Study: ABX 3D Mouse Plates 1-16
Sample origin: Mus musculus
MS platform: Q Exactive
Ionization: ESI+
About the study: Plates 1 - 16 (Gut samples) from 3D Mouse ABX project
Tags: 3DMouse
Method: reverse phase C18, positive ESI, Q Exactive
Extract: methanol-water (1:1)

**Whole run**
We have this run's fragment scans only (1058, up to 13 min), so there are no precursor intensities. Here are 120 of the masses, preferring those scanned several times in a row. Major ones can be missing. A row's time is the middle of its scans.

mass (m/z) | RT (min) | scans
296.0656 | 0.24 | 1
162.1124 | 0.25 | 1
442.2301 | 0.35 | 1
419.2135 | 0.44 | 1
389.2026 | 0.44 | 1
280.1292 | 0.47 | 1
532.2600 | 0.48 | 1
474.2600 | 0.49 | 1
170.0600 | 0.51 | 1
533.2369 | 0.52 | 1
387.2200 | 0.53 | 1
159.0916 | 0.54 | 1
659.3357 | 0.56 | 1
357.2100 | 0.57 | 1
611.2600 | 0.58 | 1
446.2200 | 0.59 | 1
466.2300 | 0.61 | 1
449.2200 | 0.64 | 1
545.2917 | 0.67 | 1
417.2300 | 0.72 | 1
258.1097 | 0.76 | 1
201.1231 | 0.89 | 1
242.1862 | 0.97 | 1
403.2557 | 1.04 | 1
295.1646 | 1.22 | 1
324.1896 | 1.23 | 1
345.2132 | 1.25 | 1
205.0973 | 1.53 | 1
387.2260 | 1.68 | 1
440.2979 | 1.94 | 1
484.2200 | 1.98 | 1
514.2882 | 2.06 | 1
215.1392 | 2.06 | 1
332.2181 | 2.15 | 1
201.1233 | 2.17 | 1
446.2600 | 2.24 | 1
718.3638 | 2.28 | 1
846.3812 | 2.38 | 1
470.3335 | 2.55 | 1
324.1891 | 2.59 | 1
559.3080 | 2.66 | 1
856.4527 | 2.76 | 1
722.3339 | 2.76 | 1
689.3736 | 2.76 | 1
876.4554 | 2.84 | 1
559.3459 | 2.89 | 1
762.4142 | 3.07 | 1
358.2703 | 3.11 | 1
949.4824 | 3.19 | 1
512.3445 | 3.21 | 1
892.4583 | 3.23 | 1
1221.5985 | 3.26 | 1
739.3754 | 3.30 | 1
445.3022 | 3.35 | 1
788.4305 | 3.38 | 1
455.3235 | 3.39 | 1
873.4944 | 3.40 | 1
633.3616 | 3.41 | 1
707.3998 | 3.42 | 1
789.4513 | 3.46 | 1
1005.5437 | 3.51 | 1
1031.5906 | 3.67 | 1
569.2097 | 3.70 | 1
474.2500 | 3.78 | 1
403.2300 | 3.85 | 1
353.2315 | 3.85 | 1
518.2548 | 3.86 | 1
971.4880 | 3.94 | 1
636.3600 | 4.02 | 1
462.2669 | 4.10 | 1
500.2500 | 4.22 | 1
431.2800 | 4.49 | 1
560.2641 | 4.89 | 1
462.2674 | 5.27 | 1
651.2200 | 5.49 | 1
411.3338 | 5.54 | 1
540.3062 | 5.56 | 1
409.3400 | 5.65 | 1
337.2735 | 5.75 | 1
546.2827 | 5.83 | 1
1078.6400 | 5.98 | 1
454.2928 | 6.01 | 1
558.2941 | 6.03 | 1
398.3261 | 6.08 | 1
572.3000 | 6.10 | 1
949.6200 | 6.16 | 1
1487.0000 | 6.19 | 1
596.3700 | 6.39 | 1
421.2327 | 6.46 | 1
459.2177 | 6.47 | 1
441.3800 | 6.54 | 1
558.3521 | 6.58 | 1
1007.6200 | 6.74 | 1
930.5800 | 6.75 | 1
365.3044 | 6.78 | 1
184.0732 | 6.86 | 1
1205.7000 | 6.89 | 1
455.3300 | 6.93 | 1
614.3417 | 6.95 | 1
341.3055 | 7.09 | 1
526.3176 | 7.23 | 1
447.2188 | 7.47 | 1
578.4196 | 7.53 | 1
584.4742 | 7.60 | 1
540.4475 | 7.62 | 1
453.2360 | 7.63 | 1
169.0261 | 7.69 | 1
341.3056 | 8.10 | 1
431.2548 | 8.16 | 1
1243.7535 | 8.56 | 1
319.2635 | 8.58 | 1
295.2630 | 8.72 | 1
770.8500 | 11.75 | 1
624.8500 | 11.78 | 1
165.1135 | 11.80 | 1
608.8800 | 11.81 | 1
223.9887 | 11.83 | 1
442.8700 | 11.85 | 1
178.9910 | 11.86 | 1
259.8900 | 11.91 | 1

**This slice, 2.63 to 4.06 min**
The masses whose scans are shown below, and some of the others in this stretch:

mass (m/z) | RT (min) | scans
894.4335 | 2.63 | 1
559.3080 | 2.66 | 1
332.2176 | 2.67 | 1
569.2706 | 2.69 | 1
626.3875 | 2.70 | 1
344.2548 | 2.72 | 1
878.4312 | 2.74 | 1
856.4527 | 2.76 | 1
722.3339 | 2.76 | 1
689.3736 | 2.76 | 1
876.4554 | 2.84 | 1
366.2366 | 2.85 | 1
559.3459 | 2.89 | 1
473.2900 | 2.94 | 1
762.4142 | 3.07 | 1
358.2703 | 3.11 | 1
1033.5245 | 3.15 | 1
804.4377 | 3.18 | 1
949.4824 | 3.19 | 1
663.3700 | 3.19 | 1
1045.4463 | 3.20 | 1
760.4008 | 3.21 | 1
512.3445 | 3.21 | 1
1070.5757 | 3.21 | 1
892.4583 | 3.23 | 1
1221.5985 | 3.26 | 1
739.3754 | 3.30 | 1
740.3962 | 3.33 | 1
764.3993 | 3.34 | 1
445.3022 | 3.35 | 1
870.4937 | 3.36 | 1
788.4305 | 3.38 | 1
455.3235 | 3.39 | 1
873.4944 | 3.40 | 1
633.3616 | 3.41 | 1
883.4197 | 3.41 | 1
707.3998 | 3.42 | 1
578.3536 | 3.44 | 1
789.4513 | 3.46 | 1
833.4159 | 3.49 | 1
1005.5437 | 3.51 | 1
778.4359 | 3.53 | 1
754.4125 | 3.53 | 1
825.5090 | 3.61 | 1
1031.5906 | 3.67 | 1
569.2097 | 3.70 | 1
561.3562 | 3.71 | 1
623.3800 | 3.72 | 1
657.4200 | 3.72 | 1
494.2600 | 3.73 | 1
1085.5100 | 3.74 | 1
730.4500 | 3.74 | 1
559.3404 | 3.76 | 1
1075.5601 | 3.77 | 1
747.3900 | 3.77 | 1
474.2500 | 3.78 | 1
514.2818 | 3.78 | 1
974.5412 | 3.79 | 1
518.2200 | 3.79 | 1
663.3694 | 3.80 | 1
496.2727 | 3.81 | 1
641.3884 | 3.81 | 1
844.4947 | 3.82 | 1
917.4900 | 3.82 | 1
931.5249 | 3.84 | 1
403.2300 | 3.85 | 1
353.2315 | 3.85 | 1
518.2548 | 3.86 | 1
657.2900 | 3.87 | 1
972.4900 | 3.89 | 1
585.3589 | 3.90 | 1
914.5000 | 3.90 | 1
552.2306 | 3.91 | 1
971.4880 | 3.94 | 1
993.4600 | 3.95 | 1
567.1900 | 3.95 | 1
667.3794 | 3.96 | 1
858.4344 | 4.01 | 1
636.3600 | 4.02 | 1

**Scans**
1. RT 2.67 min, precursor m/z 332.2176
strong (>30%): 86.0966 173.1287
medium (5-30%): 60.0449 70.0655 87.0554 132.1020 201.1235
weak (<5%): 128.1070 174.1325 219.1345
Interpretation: Ion C15H30N3O5+, likely [M+H]+ of C15H29N3O5; structure open. (p = 0.99). Likely class: Carboxylic acids and derivatives.
Candidates for C15H29N3O5 [M+H]+, with the chance of each:
- Ser-Ile-Ile, CCC(C)C(NC(=O)C(NC(=O)C(N)CO)C(C)CC)C(=O)O 0.16
- Ser-Ile-Leu, CCC(C)C(NC(=O)C(N)CO)C(=O)NC(CC(C)C)C(=O)O 0.10
- Ser-Leu-Leu, CC(C)CC(NC(=O)C(CC(C)C)NC(=O)C(N)CO)C(=O)O 0.04
- Ser-Leu-Ile, CCC(C)C(NC(=O)C(CC(C)C)NC(=O)C(N)CO)C(=O)O 0.04
- none of these 0.66
Fragment ions:
- 219.1345 C9H19N2O4+ (loss of C6H11NO)
- 201.1235 C9H17N2O3+ (loss of C6H13NO2)
- 173.1287 C8H17N2O2+ (loss of C7H13NO3)
- 132.1020 C6H14NO2+
- 128.1070 C7H14NO+
- 87.0554 C3H7N2O+
- 86.0966 C5H12N+
- 70.0655 C4H8N+
- 60.0449 C2H6NO+

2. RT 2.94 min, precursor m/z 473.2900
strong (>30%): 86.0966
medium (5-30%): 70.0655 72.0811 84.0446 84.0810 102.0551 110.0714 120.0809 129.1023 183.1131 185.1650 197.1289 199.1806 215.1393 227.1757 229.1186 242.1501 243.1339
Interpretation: By mass alone: 120.0809 C8H10N+, 110.0714 C5H8N3+, 102.0551 C4H8NO2+, 86.0966 C5H12N+, 84.0810 C5H10N+, 84.0446 C4H6NO+, 72.0811 C4H10N+, 70.0655 C4H8N+. No formula scored well. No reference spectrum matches.

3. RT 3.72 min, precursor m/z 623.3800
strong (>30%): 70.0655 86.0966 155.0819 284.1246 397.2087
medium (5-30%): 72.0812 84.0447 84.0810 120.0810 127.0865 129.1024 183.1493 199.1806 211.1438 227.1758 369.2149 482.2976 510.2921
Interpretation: By mass alone: 155.0819 C7H11N2O2+, 127.0865 C6H11N2O+, 120.0810 C8H10N+, 86.0966 C5H12N+, 84.0810 C5H10N+, 84.0447 C4H6NO+, 72.0812 C4H10N+, 70.0655 C4H8N+. Ranked ion formulas (unconfirmed): C35H51N4O6+, score 0.14. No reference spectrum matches.

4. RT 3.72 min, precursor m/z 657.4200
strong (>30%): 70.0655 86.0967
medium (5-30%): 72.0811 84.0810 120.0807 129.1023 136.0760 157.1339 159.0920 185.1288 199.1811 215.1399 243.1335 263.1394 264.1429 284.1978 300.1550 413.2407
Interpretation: By mass alone: 159.0920 C10H11N2+, 157.1339 C8H17N2O+, 136.0760 C8H10NO+, 120.0807 C8H10N+, 86.0967 C5H12N+, 84.0810 C5H10N+, 72.0811 C4H10N+, 70.0655 C4H8N+. No formula scored well. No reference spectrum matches.

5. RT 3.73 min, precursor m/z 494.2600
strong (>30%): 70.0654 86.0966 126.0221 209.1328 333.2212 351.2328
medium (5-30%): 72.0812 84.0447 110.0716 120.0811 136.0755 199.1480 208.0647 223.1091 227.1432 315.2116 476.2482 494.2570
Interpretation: Ion formula probably C26H40NO6S+. (p = 0.75). Likely class: Steroids and steroid derivatives.
Fragment ions:
- 494.2570 C26H40NO6S+ precursor
- 476.2482 C26H38NO5S+ (loss of H2O)
- 351.2328 C24H31O2+
- 333.2212 C24H29O+
- 315.2116 C24H27+
- 227.1432 C16H19O+
- 209.1328 C16H17+
- 208.0647 C7H14NO4S+
- 199.1480 C15H19+
- 136.0755 C8H10NO+
- 126.0221 C2H8NO3S+
- 120.0811 C8H10N+
- 86.0966 C5H12N+
- 84.0447 C4H6NO+
- 72.0812 C4H10N+
- 70.0654 C4H8N+

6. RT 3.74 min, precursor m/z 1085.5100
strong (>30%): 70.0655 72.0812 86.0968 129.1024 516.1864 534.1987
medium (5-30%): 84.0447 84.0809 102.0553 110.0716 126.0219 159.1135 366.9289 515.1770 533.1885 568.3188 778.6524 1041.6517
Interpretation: By mass alone: 159.1135 C7H15N2O2+, 110.0716 C5H8N3+, 102.0553 C4H8NO2+, 86.0968 C5H12N+, 84.0809 C5H10N+, 84.0447 C4H6NO+, 72.0812 C4H10N+, 70.0655 C4H8N+. No formula scored well. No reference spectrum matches.

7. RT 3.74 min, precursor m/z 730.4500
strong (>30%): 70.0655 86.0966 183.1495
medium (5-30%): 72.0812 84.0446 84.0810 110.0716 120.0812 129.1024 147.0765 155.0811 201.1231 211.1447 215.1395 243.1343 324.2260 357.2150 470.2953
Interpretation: Ion formula probably C37H60N7O8+. Another ion of the same compound would help confirm this. (p = 0.62).
Fragment ions:
- 470.2953 C17H40N7O8+
- 243.1343 C11H19N2O4+
- 215.1395 C10H19N2O3+
- 211.1447 C11H19N2O2+
- 201.1231 C9H17N2O3+
- 183.1495 C10H19N2O+
- 155.0811 C7H11N2O2+
- 147.0765 C5H11N2O3+
- 120.0812 C8H10N+
- 110.0716 C5H8N3+
- 86.0966 C5H12N+
- 84.0810 C5H10N+
- 84.0446 C4H6NO+
- 72.0812 C4H10N+
- 70.0655 C4H8N+

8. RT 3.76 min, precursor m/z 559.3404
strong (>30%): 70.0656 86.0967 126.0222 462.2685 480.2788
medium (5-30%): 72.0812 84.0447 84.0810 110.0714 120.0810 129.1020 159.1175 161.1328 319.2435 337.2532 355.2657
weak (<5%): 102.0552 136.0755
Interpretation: By mass alone: 161.1328 C12H17+, 159.1175 C12H15+, 120.0810 C8H10N+, 110.0714 C5H8N3+, 86.0967 C5H12N+, 84.0810 C5H10N+, 84.0447 C4H6NO+, 72.0812 C4H10N+, 70.0656 C4H8N+. No formula scored well. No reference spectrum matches.

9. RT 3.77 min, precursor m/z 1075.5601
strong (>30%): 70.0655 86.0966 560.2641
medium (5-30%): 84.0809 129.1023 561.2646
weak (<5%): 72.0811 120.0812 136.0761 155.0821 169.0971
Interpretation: By mass alone: 86.0966 C5H12N+, 84.0809 C5H10N+, 70.0655 C4H8N+. No formula scored well. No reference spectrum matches.

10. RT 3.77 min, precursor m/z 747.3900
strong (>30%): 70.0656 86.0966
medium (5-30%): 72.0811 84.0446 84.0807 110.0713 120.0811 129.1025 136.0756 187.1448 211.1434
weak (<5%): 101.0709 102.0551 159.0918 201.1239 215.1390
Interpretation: By mass alone: 136.0756 C8H10NO+, 120.0811 C8H10N+, 110.0713 C5H8N3+, 86.0966 C5H12N+, 84.0807 C5H10N+, 84.0446 C4H6NO+, 72.0811 C4H10N+, 70.0656 C4H8N+. No formula scored well. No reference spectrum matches.

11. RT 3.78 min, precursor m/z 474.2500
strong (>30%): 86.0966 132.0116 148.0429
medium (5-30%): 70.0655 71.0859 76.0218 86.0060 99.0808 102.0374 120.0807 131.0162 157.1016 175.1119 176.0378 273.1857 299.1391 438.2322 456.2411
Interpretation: Ion C23H40NO7S+, likely [M+H]+ of C23H39NO7S; structure open. (p = 0.83).
Fragment ions:
- 456.2411 C23H38NO6S+ (loss of H2O)
- 438.2322 C23H36NO5S+ (loss of 2 H2O)
- 273.1857 C18H25O2+
- 176.0378 C6H10NO3S+
- 175.1119 C12H15O+
- 157.1016 C12H13+
- 148.0429 C5H10NO2S+
- 132.0116 C4H6NO2S+
- 131.0162 C5H7O2S+
- 120.0807 C8H10N+
- 102.0374 C4H8NS+
- 99.0808 C6H11O+
- 86.0966 C5H12N+
- 86.0060 C3H4NS+
- 76.0218 C2H6NS+
- 71.0859 C5H11+
- 70.0655 C4H8N+

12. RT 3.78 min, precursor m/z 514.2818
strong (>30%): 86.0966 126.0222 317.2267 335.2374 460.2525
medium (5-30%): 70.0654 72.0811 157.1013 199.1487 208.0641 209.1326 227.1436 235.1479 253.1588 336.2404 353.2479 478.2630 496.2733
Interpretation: [M+H]+ of C26H43NO7S; best candidate, uncertain: 7-oxo-taurodeoxycholate, CC(CCC(=O)NCCS(=O)(=O)O)C1CCC2C3C(=O)CC4CC(O)CCC4(C)C3CC(O)C12C. (p = 0.54). Likely class: Steroids and steroid derivatives.
Candidates for C26H43NO7S [M+H]+, with the chance of each:
- 7-oxo-taurodeoxycholate, CC(CCC(=O)NCCS(=O)(=O)O)C1CCC2C3C(=O)CC4CC(O)CCC4(C)C3CC(O)C12C 0.54
- none of these 0.46
Fragment ions:
- 496.2733 C26H42NO6S+ (loss of H2O)
- 478.2630 C26H40NO5S+ (loss of 2 H2O)
- 460.2525 C26H38NO4S+ (loss of 3 H2O)
- 353.2479 C24H33O2+
- 335.2374 C24H31O+
- 317.2267 C24H29+
- 253.1588 C18H21O+
- 235.1479 C18H19+
- 227.1436 C16H19O+
- 209.1326 C16H17+
- 208.0641 C7H14NO4S+
- 199.1487 C15H19+
- 157.1013 C12H13+
- 126.0222 C2H8NO3S+
- 86.0966 C5H12N+
- 72.0811 C4H10N+
- 70.0654 C4H8N+

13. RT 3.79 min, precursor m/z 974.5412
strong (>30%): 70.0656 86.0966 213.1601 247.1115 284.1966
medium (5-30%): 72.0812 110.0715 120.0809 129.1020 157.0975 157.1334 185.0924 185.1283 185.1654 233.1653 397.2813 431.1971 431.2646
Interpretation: By mass alone: 157.0975 C7H13N2O2+, 120.0809 C8H10N+, 110.0715 C5H8N3+, 86.0966 C5H12N+, 72.0812 C4H10N+, 70.0656 C4H8N+. No formula scored well. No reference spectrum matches.

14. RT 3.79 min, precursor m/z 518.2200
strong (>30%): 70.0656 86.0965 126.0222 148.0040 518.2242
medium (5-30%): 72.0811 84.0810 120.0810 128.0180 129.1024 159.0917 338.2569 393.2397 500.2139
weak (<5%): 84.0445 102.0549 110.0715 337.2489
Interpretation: By mass alone: 159.0917 C10H11N2+, 120.0810 C8H10N+, 110.0715 C5H8N3+, 102.0549 C4H8NO2+, 86.0965 C5H12N+, 84.0810 C5H10N+, 84.0445 C4H6NO+, 72.0811 C4H10N+, 70.0656 C4H8N+. No formula scored well. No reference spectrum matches.

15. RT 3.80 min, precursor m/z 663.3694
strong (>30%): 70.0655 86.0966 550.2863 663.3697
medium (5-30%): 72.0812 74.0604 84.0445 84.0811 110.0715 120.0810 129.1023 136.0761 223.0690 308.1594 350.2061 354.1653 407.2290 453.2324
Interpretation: Ion C30H52N6NaO9+, likely [M+Na]+ of C30H52N6O9; structure open. Another ion of the same compound would help confirm this. (p = 0.75).
Fragment ions:
- 663.3697 C30H52N6NaO9+ precursor
- 350.2061 C16H29N3NaO4+
- 308.1594 C13H23N3NaO4+
- 223.0690 C8H12N2NaO4+
- 136.0761 C8H10NO+
- 120.0810 C8H10N+
- 110.0715 C5H8N3+
- 86.0966 C5H12N+
- 84.0811 C5H10N+
- 84.0445 C4H6NO+
- 74.0604 C3H8NO+
- 72.0812 C4H10N+
- 70.0655 C4H8N+

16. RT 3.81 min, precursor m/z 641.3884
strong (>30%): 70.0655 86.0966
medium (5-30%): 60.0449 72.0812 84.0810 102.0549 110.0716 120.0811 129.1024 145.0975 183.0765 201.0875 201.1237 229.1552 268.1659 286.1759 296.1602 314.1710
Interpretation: Comes out with scan 15, and together they fit one molecule, C30H52N6O9, as [M+Na]+ there and [M+H]+ here. The ion is then C30H53N6O9+.
Fragment ions:
- 314.1710 C14H24N3O5+
- 296.1602 C14H22N3O4+
- 286.1759 C13H24N3O4+
- 268.1659 C13H22N3O3+
- 229.1552 C11H21N2O3+
- 201.1237 C9H17N2O3+
- 201.0875 C8H13N2O4+
- 183.0765 C8H11N2O3+
- 145.0975 C6H13N2O2+
- 120.0811 C8H10N+
- 110.0716 C5H8N3+
- 102.0549 C4H8NO2+
- 86.0966 C5H12N+
- 84.0810 C5H10N+
- 72.0812 C4H10N+
- 70.0655 C4H8N+
- 60.0449 C2H6NO+

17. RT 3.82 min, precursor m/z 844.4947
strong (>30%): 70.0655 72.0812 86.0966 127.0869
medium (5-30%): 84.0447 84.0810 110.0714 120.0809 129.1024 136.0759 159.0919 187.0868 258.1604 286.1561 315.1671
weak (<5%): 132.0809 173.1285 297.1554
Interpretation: Ion formula probably C41H66N9O10+. (p = 0.88). Likely class: Polypeptides. A better scan would help confirm this.
Fragment ions:
- 286.1561 C16H20N3O2+
- 258.1604 C15H20N3O+
- 187.0868 C11H11N2O+
- 173.1285 C8H17N2O2+
- 159.0919 C10H11N2+
- 136.0759 C8H10NO+
- 132.0809 C9H10N+
- 127.0869 C6H11N2O+
- 120.0809 C8H10N+
- 110.0714 C5H8N3+
- 86.0966 C5H12N+
- 84.0810 C5H10N+
- 84.0447 C4H6NO+
- 72.0812 C4H10N+
- 70.0655 C4H8N+

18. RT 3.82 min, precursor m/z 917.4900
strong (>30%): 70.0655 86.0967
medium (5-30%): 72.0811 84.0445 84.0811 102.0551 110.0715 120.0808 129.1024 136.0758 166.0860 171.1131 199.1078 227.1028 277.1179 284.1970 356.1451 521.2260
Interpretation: By mass alone: 171.1131 C8H15N2O2+, 136.0758 C8H10NO+, 120.0808 C8H10N+, 110.0715 C5H8N3+, 102.0551 C4H8NO2+, 86.0967 C5H12N+, 84.0811 C5H10N+, 84.0445 C4H6NO+, 72.0811 C4H10N+, 70.0655 C4H8N+. No formula scored well. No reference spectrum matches.

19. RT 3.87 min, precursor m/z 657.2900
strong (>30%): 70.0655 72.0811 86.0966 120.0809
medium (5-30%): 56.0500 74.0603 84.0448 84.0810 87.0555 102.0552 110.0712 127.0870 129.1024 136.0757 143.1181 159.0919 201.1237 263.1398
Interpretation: By mass alone: 159.0919 C10H11N2+, 143.1181 C7H15N2O+, 136.0757 C8H10NO+, 127.0870 C6H11N2O+, 120.0809 C8H10N+, 110.0712 C5H8N3+, 102.0552 C4H8NO2+, 87.0555 C3H7N2O+, 86.0966 C5H12N+, 84.0810 C5H10N+, 84.0448 C4H6NO+, 74.0603 C3H8NO+, 72.0811 C4H10N+, 70.0655 C4H8N+, 56.0500 C3H6N+. No formula scored well. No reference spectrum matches.

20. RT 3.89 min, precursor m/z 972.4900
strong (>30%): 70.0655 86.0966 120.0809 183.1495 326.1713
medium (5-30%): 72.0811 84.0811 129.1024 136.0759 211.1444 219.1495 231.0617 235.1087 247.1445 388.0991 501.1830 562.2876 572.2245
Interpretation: Ion C50H67N8O12+, likely [M+H]+ of C50H66N8O12; structure open. The selected precursor is its M+1 isotope peak. (p = 0.74)

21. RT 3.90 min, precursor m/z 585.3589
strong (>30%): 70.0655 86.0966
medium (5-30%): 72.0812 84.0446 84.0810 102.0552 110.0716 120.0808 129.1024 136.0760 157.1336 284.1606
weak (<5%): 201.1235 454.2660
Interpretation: By mass alone: 157.1336 C8H17N2O+, 136.0760 C8H10NO+, 120.0808 C8H10N+, 110.0716 C5H8N3+, 102.0552 C4H8NO2+, 86.0966 C5H12N+, 84.0810 C5H10N+, 84.0446 C4H6NO+, 72.0812 C4H10N+, 70.0655 C4H8N+. No formula scored well. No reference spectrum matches.

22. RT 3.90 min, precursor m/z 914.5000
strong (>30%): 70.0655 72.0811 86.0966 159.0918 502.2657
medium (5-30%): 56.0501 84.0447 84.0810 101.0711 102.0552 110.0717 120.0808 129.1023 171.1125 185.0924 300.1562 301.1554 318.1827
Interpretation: Ion formula probably C44H68N9O12+. Another ion of the same compound would help confirm this. (p = 0.64).
Fragment ions:
- 301.1554 C17H21N2O3+
- 185.0924 C8H13N2O3+
- 171.1125 C8H15N2O2+
- 159.0918 C10H11N2+
- 120.0808 C8H10N+
- 110.0717 C5H8N3+
- 102.0552 C4H8NO2+
- 101.0711 C4H9N2O+
- 86.0966 C5H12N+
- 84.0810 C5H10N+
- 84.0447 C4H6NO+
- 72.0811 C4H10N+
- 70.0655 C4H8N+
- 56.0501 C3H6N+

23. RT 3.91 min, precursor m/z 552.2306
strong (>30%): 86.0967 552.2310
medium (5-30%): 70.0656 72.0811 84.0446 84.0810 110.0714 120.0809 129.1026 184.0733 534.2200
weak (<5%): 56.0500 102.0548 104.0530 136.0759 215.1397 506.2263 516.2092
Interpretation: Mass differences fit H2O to 534.2200. Ranked ion formulas (unconfirmed): C24H34N5O10+, score 0.50; C27H35N3NaO8+, score 0.13. Top candidate: [M+H]+ of C24H33N5O10. Assuming C24H34N5O10+: assigned ions: 534.2200 C24H32N5O9+, 516.2092 C24H30N5O8+, 506.2263 C23H32N5O8+, 215.1397 C10H19N2O3+, 136.0759 C8H10NO+, 120.0809 C8H10N+, 110.0714 C5H8N3+, 102.0548 C4H8NO2+, 86.0967 C5H12N+, 84.0810 C5H10N+, 84.0446 C4H6NO+, 72.0811 C4H10N+, 70.0656 C4H8N+, 56.0500 C3H6N+. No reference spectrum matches.

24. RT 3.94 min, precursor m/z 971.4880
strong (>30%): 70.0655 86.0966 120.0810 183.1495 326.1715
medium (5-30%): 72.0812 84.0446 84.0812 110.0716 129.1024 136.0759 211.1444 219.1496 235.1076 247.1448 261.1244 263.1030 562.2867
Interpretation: Ion C50H67N8O12+, likely [M+H]+ of C50H66N8O12; structure open. (p = 0.82).
Fragment ions:
- 326.1715 C15H24N3O5+
- 263.1030 C13H15N2O4+
- 261.1244 C14H17N2O3+
- 247.1448 C14H19N2O2+
- 235.1076 C12H15N2O3+
- 219.1496 C13H19N2O+
- 211.1444 C11H19N2O2+
- 183.1495 C10H19N2O+
- 136.0759 C8H10NO+
- 120.0810 C8H10N+
- 110.0716 C5H8N3+
- 86.0966 C5H12N+
- 84.0812 C5H10N+
- 84.0446 C4H6NO+
- 72.0812 C4H10N+
- 70.0655 C4H8N+

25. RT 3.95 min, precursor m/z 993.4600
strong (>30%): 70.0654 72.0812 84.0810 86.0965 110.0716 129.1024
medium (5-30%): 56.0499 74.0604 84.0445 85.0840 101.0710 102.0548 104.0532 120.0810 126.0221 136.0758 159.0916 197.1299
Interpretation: By mass alone: 159.0916 C10H11N2+, 136.0758 C8H10NO+, 120.0810 C8H10N+, 110.0716 C5H8N3+, 102.0548 C4H8NO2+, 101.0710 C4H9N2O+, 86.0965 C5H12N+, 84.0810 C5H10N+, 84.0445 C4H6NO+, 74.0604 C3H8NO+, 72.0812 C4H10N+, 70.0654 C4H8N+, 56.0499 C3H6N+. No formula scored well. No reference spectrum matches.

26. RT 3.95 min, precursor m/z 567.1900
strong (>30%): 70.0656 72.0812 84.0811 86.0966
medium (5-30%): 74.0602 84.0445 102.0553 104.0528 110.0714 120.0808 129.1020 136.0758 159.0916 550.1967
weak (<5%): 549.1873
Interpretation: By mass alone: 159.0916 C10H11N2+, 136.0758 C8H10NO+, 120.0808 C8H10N+, 110.0714 C5H8N3+, 102.0553 C4H8NO2+, 86.0966 C5H12N+, 84.0811 C5H10N+, 84.0445 C4H6NO+, 74.0602 C3H8NO+, 72.0812 C4H10N+, 70.0656 C4H8N+. Ranked ion formulas (unconfirmed): C19H31N6O14+, score 0.13. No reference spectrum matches.

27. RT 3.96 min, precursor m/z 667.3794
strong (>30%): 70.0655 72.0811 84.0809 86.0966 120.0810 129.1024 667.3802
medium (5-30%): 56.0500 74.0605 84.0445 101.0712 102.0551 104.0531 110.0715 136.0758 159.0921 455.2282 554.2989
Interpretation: Ion C33H52N6NaO7+, likely [M+Na]+ of C33H52N6O7; structure open. Another ion of the same compound would help confirm this. (p = 0.88).
Fragment ions:
- 667.3802 C33H52N6NaO7+ precursor
- 159.0921 C10H11N2+
- 136.0758 C8H10NO+
- 120.0810 C8H10N+
- 110.0715 C5H8N3+
- 102.0551 C4H8NO2+
- 101.0712 C4H9N2O+
- 86.0966 C5H12N+
- 84.0809 C5H10N+
- 84.0445 C4H6NO+
- 74.0605 C3H8NO+
- 72.0811 C4H10N+
- 70.0655 C4H8N+
- 56.0500 C3H6N+

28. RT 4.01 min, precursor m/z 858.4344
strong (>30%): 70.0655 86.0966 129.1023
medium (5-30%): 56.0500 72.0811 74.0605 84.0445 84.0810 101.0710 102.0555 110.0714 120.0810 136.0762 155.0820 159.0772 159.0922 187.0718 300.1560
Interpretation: By mass alone: 159.0922 C10H11N2+, 159.0772 C6H11N2O3+, 155.0820 C7H11N2O2+, 136.0762 C8H10NO+, 120.0810 C8H10N+, 110.0714 C5H8N3+, 102.0555 C4H8NO2+, 101.0710 C4H9N2O+, 86.0966 C5H12N+, 84.0810 C5H10N+, 84.0445 C4H6NO+, 74.0605 C3H8NO+, 72.0811 C4H10N+, 70.0655 C4H8N+, 56.0500 C3H6N+. No formula scored well. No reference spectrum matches.

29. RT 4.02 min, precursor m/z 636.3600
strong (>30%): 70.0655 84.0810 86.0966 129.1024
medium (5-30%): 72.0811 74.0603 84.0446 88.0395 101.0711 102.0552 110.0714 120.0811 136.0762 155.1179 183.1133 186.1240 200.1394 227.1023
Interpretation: By mass alone: 155.1179 C8H15N2O+, 136.0762 C8H10NO+, 120.0811 C8H10N+, 110.0714 C5H8N3+, 102.0552 C4H8NO2+, 101.0711 C4H9N2O+, 88.0395 C3H6NO2+, 86.0966 C5H12N+, 84.0810 C5H10N+, 84.0446 C4H6NO+, 74.0603 C3H8NO+, 72.0811 C4H10N+, 70.0655 C4H8N+. Ranked ion formulas (unconfirmed): C31H50N5O9+, score 0.16. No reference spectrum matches.

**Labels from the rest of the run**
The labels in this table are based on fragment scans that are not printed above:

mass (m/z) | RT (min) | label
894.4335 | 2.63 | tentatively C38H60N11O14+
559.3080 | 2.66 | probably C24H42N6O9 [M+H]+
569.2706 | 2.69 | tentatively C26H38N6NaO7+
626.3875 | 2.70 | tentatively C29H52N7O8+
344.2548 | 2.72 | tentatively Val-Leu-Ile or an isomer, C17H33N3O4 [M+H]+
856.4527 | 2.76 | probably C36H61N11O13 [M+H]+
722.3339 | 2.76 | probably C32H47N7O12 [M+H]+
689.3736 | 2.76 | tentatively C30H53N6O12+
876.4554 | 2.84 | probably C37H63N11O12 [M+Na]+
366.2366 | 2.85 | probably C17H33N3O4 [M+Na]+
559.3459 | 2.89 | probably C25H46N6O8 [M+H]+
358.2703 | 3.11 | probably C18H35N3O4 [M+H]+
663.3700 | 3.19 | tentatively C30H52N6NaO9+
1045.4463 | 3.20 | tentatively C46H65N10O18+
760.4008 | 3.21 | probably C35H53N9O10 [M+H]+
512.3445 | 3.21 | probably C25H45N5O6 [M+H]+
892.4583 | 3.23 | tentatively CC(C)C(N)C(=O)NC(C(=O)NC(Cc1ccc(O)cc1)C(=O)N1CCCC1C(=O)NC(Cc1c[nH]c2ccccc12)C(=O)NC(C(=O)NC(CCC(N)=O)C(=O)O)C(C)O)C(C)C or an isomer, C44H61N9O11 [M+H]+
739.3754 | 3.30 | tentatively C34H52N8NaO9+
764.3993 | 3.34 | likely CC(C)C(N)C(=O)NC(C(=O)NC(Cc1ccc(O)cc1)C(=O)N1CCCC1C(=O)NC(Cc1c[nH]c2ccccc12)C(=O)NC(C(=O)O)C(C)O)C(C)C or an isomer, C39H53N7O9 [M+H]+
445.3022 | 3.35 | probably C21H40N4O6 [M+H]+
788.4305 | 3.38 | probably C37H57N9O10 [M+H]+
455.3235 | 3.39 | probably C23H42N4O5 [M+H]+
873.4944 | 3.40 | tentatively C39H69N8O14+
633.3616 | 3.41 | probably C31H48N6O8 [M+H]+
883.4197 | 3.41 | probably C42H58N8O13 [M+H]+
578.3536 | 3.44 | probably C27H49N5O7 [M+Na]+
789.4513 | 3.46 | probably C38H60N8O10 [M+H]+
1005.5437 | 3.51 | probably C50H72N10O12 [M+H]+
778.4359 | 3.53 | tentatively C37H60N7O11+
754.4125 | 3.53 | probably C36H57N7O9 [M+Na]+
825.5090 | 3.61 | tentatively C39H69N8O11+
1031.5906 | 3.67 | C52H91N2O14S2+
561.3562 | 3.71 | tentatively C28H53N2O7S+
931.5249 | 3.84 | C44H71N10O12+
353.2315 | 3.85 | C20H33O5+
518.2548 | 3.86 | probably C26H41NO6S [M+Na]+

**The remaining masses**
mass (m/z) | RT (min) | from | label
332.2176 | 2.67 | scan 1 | probably C15H29N3O5 [M+H]+
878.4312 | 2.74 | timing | probably [M+Na]+ of the molecule that gives 856.4527 (C36H61N11O13)
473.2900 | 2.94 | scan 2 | unlabelled
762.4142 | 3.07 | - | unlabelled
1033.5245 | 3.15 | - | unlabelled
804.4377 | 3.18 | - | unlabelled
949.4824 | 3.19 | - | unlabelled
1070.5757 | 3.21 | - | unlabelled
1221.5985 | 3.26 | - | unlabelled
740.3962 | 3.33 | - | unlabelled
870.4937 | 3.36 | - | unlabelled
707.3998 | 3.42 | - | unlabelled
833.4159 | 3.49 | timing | probably [M+2Na-H]+ of the molecule that gives 789.4513 (C38H60N8O10)
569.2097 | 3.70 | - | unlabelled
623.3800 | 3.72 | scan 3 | unlabelled
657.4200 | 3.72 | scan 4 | unlabelled
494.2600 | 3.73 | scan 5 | tentatively C26H40NO6S+
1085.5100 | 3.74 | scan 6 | unlabelled
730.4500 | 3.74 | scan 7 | tentatively C37H60N7O8+
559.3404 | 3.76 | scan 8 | unlabelled
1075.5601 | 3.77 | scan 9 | unlabelled
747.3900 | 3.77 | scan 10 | unlabelled
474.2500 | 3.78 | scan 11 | probably C23H39NO7S [M+H]+
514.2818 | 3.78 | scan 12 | tentatively 7-oxo-taurodeoxycholate, C26H43NO7S [M+H]+
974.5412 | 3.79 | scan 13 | unlabelled
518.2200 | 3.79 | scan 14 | unlabelled
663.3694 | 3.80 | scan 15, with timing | probably [M+Na]+ of the molecule that gives 641.3884 (C30H52N6O9)
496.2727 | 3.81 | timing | probably [M+H-H2O]+ of the molecule that gives 514.2818 (tentatively 7-oxo-taurodeoxycholate)
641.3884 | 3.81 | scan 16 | probably C30H52N6O9 [M+H]+
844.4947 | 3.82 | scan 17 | tentatively C41H66N9O10+
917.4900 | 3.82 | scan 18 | unlabelled
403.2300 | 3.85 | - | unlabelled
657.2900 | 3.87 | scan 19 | unlabelled
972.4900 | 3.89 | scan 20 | perhaps an isotope peak of C50H67N8O12+
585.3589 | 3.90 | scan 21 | unlabelled
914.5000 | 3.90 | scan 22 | tentatively C44H68N9O12+
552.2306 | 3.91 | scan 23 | unlabelled
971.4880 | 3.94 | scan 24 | probably C50H66N8O12 [M+H]+
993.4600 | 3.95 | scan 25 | unlabelled
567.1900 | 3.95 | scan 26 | unlabelled
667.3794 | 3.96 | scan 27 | probably C33H52N6O7 [M+Na]+
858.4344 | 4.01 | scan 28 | unlabelled
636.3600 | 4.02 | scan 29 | unlabelled

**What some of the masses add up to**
- At 2.76 min, 2 masses probably come from one molecule, C36H61N11O13: 856.4527 [M+H]+ and 878.4312 [M+Na]+.
- At 3.46 min, 2 masses probably come from one molecule, C38H60N8O10: 789.4513 [M+H]+ and 833.4159 [M+2Na-H]+.
- At 3.78 min, 2 masses probably come from one molecule, tentatively 7-oxo-taurodeoxycholate (C26H43NO7S): 514.2818 [M+H]+ and 496.2727 [M+H-H2O]+.
- At 3.81 min, 2 masses probably come from one molecule, C30H52N6O9: 641.3884 [M+H]+ and 663.3694 [M+Na]+.